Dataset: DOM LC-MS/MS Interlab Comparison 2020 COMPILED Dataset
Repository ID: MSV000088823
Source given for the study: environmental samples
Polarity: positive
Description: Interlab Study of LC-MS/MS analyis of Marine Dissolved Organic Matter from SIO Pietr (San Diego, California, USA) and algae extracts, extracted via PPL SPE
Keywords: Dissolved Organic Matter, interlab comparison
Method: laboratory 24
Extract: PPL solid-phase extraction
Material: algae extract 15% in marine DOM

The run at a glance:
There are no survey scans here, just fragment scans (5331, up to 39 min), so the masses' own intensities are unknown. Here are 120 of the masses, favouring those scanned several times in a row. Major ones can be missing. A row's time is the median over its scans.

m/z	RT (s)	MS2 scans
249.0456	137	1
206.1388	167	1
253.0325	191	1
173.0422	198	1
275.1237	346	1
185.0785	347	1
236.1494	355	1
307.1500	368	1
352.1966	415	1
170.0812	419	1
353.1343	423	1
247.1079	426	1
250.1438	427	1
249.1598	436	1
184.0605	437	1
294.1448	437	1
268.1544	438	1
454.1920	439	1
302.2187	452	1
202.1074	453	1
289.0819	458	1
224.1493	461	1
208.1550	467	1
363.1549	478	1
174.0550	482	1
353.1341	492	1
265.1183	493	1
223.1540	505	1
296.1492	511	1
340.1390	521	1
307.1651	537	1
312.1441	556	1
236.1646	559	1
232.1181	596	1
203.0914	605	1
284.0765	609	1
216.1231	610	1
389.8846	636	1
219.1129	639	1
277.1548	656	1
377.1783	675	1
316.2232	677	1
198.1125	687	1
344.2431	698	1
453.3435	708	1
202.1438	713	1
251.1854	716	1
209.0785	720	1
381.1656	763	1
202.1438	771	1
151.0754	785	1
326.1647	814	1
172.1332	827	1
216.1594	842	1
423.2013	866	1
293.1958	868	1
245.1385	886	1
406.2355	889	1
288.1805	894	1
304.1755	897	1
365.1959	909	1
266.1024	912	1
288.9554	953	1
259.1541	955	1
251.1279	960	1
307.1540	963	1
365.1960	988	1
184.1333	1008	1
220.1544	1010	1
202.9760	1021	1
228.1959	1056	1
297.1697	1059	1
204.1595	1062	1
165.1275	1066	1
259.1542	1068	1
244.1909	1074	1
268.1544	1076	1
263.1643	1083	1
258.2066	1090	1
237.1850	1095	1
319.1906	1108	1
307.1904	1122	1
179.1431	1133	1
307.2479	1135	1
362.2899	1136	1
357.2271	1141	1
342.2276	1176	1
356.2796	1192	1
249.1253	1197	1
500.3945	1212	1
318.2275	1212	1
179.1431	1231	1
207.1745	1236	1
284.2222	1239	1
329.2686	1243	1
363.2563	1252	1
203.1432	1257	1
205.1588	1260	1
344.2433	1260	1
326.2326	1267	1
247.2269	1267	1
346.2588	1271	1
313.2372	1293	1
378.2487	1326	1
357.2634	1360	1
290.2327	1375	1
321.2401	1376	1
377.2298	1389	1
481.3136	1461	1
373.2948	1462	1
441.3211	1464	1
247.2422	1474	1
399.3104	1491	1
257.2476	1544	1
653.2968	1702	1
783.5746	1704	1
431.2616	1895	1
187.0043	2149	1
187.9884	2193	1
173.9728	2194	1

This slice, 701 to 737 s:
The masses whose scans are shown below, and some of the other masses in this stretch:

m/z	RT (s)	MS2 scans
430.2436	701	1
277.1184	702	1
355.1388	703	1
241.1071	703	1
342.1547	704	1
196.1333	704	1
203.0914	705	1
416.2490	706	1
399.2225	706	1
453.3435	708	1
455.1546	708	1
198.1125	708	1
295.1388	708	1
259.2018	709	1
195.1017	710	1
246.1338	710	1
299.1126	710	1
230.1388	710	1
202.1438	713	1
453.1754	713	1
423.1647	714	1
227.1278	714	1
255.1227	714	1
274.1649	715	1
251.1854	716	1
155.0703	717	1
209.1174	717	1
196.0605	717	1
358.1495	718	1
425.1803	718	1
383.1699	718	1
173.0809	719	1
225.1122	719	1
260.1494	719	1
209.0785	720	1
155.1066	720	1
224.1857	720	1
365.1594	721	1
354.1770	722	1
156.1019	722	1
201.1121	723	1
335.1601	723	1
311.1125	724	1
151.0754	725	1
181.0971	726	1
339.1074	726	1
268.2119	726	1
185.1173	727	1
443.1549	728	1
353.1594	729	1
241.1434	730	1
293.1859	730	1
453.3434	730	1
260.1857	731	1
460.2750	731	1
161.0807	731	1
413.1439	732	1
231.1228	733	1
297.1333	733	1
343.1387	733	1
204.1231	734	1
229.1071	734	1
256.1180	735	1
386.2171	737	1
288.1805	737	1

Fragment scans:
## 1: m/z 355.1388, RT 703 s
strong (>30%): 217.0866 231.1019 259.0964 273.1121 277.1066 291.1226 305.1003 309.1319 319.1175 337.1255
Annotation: Ion C17H23O8+, likely [M+H]+ of C17H22O8; structure open. Confidence 0.92.

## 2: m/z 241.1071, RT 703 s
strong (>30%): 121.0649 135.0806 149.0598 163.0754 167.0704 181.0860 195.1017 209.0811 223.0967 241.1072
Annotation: Ion C12H17O5+, likely [M+H]+ of C12H16O5; structure open. Confidence 0.87.

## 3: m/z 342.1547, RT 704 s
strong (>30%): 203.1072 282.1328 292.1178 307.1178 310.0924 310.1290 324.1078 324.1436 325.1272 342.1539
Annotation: Ion formula C16H24NO7+; adduct and structure open. Confidence 1.00.

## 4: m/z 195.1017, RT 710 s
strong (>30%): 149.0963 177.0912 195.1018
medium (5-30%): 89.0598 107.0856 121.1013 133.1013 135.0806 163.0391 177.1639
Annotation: Ion formula C11H15O3+; adduct and structure open. Confidence 1.00.

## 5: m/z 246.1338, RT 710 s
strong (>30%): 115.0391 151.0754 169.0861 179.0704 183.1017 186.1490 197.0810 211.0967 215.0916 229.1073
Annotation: Ion formula C11H20NO5+; adduct and structure open. Confidence 1.00.

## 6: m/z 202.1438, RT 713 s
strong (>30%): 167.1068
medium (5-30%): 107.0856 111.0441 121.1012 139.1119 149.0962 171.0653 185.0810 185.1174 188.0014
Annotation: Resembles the [M+NH4]+ spectrum of gamma-Decalactone (CCCCCCC1CCC(=O)O1, m/z 188.1645); the precursor differs by +O -H2. Ion C10H20NO3+, neutral C10H16O3. The formula is firmer than the structure.

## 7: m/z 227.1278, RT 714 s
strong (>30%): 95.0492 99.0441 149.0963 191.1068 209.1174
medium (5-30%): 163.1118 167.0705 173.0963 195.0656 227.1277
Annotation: Ion C12H19O4+, likely [M+H]+ of C12H18O4; structure open. Confidence 0.93.

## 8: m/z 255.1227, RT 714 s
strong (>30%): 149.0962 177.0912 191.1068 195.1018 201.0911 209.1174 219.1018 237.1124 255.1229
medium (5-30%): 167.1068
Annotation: Ion C13H19O5+, likely [M+H]+ of C13H18O5; structure open. Confidence 0.77.

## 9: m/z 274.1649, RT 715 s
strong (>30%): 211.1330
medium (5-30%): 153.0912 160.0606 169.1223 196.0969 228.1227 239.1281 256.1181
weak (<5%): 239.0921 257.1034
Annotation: Ion formula C13H24NO5+; adduct and structure open. Confidence 0.96.

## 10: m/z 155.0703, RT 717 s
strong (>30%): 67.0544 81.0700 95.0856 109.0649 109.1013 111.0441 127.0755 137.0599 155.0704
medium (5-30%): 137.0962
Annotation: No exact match. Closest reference: 2-(hydroxymethyl)benzoic acid, O=C(O)c1ccccc1CO ([M+H]+ 153.0546), shifted by +2.0157 (+H2). Ion C8H11O3+, neutral C8H10O3. Probably two more hydrogens (a reduced form); the site is not known. The scaffold is a hypothesis.

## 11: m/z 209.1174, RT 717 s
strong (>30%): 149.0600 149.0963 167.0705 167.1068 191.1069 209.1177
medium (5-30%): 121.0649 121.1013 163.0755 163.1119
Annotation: Ion formula C12H17O3+; adduct and structure open. Confidence 0.99.

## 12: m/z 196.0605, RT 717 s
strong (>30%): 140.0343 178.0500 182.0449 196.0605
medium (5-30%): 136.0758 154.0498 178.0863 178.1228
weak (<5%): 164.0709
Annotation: Ion C9H10NO4+, likely [M+H]+ of C9H9NO4; structure open. Confidence 0.95.
Candidates for C9H9NO4 [M+H]+, with the chance of each: COC(=O)c1cccc(C(=O)OC)n1 (37%); something else (63%)

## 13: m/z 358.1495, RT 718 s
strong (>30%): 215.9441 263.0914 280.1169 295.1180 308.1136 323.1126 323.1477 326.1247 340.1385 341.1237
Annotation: Ion formula C16H24NO8+; adduct and structure open. Confidence 0.96.

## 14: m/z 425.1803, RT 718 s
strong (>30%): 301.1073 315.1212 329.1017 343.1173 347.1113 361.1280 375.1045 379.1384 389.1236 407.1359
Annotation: Ion C21H29O9+, likely [M+H]+ of C21H28O9; structure open.

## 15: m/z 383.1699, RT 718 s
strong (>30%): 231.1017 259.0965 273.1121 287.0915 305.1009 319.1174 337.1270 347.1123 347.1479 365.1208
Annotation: Ion C19H27O8+, likely [M+H]+ of C19H26O8; structure open. Confidence 0.92.

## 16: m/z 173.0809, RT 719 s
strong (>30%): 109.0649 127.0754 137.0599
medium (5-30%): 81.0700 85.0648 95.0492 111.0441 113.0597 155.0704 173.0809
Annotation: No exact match. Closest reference: Terrein, CC=CC1=CC(=O)C(O)C1O ([M+H]+ 155.0703), shifted by +18.0106 (+H2O). That gives C8H13O4+. The link is tentative.

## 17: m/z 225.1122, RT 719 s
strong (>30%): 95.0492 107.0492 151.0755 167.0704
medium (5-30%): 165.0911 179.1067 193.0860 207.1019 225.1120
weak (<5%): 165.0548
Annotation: Ion formula C12H17O4+; adduct and structure open. Confidence 1.00.

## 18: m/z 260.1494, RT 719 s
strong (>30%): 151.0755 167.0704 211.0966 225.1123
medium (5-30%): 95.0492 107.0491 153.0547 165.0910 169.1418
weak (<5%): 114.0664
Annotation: Ion C12H22NO5+, likely [M+NH4]+ of C12H18O5; structure open. Confidence 0.97.

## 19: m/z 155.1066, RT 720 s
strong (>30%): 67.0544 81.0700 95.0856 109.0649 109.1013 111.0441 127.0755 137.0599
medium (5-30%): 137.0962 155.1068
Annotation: Ion C9H15O2+, likely [M+H]+ of C9H14O2; structure open. A better scan would help confirm this. Confidence 0.75.
Candidates for C9H14O2 [M+H]+, with the chance of each: 5-pent-1-enyloxolan-2-one, CCCC=CC1CCC(=O)O1 (19%); something else (81%)

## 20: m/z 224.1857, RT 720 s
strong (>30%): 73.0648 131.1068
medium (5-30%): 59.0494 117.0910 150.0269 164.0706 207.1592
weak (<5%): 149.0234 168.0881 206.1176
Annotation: Ion C10H26NO4+, likely [M+NH4]+ of C10H22O4; structure open. Confidence 0.99.

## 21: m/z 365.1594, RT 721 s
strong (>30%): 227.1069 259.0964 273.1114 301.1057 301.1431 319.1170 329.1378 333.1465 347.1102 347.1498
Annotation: Ion C19H25O7+, likely [M+H]+ of C19H24O7; structure open. Confidence 0.92.

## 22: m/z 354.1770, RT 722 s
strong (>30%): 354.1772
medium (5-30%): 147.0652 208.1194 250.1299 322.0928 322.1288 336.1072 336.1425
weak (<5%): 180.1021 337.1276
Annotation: Neutral losses: C6H10O4 to 208.1194. Low-mass fragments fit 147.0652 C6H11O4+.

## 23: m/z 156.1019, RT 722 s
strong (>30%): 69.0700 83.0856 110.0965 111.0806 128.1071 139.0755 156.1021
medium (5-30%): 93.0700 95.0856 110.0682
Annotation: Ion formula C8H14NO2+; adduct and structure open. Confidence 1.00.

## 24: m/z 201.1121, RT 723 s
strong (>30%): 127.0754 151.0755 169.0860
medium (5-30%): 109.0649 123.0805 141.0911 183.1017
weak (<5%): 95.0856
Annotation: Ion formula C10H17O4+; adduct and structure open. Confidence 1.00.

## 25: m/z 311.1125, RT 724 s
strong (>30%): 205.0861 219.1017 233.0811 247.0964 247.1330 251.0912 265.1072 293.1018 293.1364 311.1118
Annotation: Ion C15H19O7+, likely [M+H]+ of C15H18O7; structure open. Confidence 0.75.

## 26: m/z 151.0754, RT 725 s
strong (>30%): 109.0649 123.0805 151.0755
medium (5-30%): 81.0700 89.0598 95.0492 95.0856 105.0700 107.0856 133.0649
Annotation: Ion formula C9H11O2+; adduct and structure open. Confidence 1.00.

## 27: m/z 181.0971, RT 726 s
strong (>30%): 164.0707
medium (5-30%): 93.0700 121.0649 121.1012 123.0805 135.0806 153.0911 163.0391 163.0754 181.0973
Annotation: Ion formula C9H13N2O2+; adduct and structure open. Confidence 1.00.

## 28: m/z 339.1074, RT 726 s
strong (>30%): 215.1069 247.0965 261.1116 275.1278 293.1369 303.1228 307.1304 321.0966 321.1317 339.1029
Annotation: Neutral losses: H2O to 321.0966.

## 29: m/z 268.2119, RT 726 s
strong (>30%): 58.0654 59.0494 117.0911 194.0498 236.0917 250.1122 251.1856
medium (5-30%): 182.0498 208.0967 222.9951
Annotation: Ion formula C12H30NO5+; adduct and structure open. Confidence 0.99. Likely class: Organooxygen compounds.

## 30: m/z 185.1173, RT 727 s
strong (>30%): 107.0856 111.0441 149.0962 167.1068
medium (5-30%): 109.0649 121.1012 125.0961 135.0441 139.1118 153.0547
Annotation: Ion C10H17O3+, likely [M+H]+ of C10H16O3; structure open. Confidence 0.92.

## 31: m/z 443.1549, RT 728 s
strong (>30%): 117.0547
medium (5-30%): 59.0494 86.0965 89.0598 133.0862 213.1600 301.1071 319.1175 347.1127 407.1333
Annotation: Neutral losses: 2 H2O to 407.1333. Low-mass fragments fit 133.0862 C6H13O3+, 117.0547 C5H9O3+, 89.0598 C4H9O2+, 86.0965 C5H12N+, 59.0494 C3H7O+. Possible markers: 133.0862 (polyethylene glycol unit), 89.0598 (polyethylene glycol unit).

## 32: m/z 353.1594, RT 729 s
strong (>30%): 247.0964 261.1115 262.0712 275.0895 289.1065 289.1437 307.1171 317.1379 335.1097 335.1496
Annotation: Ion C18H25O7+, likely [M+H]+ of C18H24O7; structure open. Confidence 0.96.

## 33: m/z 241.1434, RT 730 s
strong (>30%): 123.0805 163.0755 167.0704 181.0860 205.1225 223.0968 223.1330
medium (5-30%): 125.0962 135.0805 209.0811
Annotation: Ion C13H21O4+, likely [M+H]+ of C13H20O4; structure open. Confidence 0.96.

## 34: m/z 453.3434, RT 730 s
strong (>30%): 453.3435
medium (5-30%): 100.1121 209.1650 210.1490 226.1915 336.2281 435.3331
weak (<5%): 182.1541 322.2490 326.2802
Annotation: Ion formula C24H45N4O4+; adduct and structure open. Confidence 1.00.

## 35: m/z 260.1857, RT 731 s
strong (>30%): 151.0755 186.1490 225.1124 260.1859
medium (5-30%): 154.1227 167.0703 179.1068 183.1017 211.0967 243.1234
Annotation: Ion formula probably C13H26NO4+.

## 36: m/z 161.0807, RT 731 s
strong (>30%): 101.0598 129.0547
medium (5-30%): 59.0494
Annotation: Ion C7H13O4+, likely [M+H]+ of C7H12O4; structure open. Confidence 0.98.
Candidates for C7H12O4 [M+H]+, with the chance of each: Dimethyl glutarate, COC(=O)CCCC(=O)OC (37%); Methyl hexanedioate, COC(=O)CCCCC(=O)O (4%); dimethyl 2-methylbutanedioate, COC(=O)CC(C)C(=O)OC (3%); something else (56%)

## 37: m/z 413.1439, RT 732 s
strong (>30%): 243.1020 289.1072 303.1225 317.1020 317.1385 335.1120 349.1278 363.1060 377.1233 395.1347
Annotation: Ion C19H25O10+, likely [M+H]+ of C19H24O10; structure open. Confidence 0.89.

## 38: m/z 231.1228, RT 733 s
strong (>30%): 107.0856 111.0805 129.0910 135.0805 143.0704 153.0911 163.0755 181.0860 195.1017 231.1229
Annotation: Ion formula C11H19O5+; adduct and structure open. Confidence 0.99.

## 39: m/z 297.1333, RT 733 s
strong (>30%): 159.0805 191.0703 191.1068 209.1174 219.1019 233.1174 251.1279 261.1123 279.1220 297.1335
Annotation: Ion C15H21O6+, likely [M+H]+ of C15H20O6; structure open. Confidence 0.93.

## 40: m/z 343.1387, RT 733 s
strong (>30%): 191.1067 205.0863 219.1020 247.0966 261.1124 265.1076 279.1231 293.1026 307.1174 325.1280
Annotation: Ion C16H23O8+, likely [M+H]+ of C16H22O8; structure open. Confidence 0.96.

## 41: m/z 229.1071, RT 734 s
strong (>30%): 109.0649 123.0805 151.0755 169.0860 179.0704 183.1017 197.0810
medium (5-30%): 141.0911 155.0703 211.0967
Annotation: Ion C11H17O5+, likely [M+H]+ of C11H16O5; structure open. A better scan would help confirm this. Confidence 0.85.

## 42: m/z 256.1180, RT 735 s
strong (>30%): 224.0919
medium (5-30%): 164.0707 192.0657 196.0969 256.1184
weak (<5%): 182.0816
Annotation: Ion C12H18NO5+, likely [M+H]+ of C12H17NO5; structure open. Confidence 0.94.
Candidates for C12H17NO5 [M+H]+, with the chance of each: COC(=O)CCC1(C)C=C(CC(=O)OC)NC1=O (8%); COC(=O)C=C1CNC(=O)C1(C)CCC(=O)OC (6%); COC(=O)CCC1C(=O)NC2(C)OC(=O)CC12C (4%); something else (82%)

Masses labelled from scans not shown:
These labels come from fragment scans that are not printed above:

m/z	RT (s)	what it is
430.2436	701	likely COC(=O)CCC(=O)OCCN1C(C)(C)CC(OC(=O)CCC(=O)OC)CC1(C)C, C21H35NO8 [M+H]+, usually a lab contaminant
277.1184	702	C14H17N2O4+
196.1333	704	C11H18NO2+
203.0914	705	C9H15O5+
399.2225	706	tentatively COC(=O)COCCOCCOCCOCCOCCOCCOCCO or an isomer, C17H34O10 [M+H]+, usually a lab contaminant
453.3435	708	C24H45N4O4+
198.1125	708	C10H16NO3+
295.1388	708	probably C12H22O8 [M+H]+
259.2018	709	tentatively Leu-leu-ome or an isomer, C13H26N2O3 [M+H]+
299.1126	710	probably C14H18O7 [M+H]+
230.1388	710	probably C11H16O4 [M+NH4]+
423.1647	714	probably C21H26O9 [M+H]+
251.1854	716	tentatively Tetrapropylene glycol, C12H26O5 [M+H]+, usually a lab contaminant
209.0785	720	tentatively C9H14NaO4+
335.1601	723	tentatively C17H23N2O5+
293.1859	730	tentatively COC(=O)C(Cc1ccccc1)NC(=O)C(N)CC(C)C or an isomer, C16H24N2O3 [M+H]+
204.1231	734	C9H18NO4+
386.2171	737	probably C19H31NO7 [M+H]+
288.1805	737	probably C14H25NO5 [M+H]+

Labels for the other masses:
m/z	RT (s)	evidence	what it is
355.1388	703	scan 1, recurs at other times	probably C17H22O8 [M+H]+ (perhaps background, or a peak's tail)
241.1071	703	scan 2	probably C12H16O5 [M+H]+
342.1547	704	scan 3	C16H24NO7+
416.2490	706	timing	probably [M+NH4]+ of the molecule that gives 399.2225 (tentatively COC(=O)COCCOCCOCCOCCOCCOCCOCCO or an isomer), usually a lab contaminant
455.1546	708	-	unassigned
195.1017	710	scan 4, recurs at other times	C11H15O3+ (perhaps background, or a peak's tail)
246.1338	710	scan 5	C11H20NO5+
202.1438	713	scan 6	probably C10H16O3 [M+NH4]+
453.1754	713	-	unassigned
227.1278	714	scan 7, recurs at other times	probably C12H18O4 [M+H]+ (perhaps background, or a peak's tail)
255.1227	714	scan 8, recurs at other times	probably C13H18O5 [M+H]+ (perhaps background, or a peak's tail)
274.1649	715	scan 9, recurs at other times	C13H24NO5+ (perhaps background, or a peak's tail)
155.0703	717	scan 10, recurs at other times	probably C8H10O3 [M+H]+ (perhaps background, or a peak's tail)
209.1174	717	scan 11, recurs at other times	C12H17O3+ (perhaps background, or a peak's tail)
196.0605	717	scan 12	probably C9H9NO4 [M+H]+
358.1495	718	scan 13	C16H24NO8+
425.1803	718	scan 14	probably C21H28O9 [M+H]+
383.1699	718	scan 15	probably C19H26O8 [M+H]+
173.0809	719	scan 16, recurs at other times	C8H13O4+ (perhaps background, or a peak's tail)
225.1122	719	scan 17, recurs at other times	C12H17O4+ (perhaps background, or a peak's tail)
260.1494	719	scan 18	probably C12H18O5 [M+NH4]+
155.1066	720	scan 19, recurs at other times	probably C9H14O2 [M+H]+ (perhaps background, or a peak's tail)
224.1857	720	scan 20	probably C10H22O4 [M+NH4]+
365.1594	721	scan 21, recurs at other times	probably C19H24O7 [M+H]+ (perhaps background, or a peak's tail)
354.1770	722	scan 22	unassigned
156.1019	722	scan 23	C8H14NO2+
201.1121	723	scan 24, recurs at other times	C10H17O4+ (perhaps background, or a peak's tail)
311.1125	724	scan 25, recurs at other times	probably C15H18O7 [M+H]+ (perhaps background, or a peak's tail)
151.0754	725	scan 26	C9H11O2+
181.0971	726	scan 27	C9H13N2O2+
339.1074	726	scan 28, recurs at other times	unassigned (perhaps background, or a peak's tail)
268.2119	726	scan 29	C12H30NO5+
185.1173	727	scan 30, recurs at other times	probably C10H16O3 [M+H]+ (perhaps background, or a peak's tail)
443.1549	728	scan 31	unassigned
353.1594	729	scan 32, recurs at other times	probably C18H24O7 [M+H]+ (perhaps background, or a peak's tail)
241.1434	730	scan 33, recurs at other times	probably C13H20O4 [M+H]+ (perhaps background, or a peak's tail)
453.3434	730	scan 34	C24H45N4O4+
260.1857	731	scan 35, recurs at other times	tentatively C13H26NO4+ (perhaps background, or a peak's tail)
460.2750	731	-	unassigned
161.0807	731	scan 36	probably C7H12O4 [M+H]+
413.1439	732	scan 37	probably C19H24O10 [M+H]+
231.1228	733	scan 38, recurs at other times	C11H19O5+ (perhaps background, or a peak's tail)
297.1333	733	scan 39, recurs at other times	probably C15H20O6 [M+H]+ (perhaps background, or a peak's tail)
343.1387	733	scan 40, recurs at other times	probably C16H22O8 [M+H]+ (perhaps background, or a peak's tail)
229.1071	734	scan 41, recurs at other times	probably C11H16O5 [M+H]+ (perhaps background, or a peak's tail)
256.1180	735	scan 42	probably C12H17NO5 [M+H]+

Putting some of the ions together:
- At 706 s, 2 masses probably come from one molecule, tentatively COC(=O)COCCOCCOCCOCCOCCOCCOCCO or an isomer (C17H34O10), usually a lab contaminant: 399.2225 [M+H]+ and 416.2490 [M+NH4]+.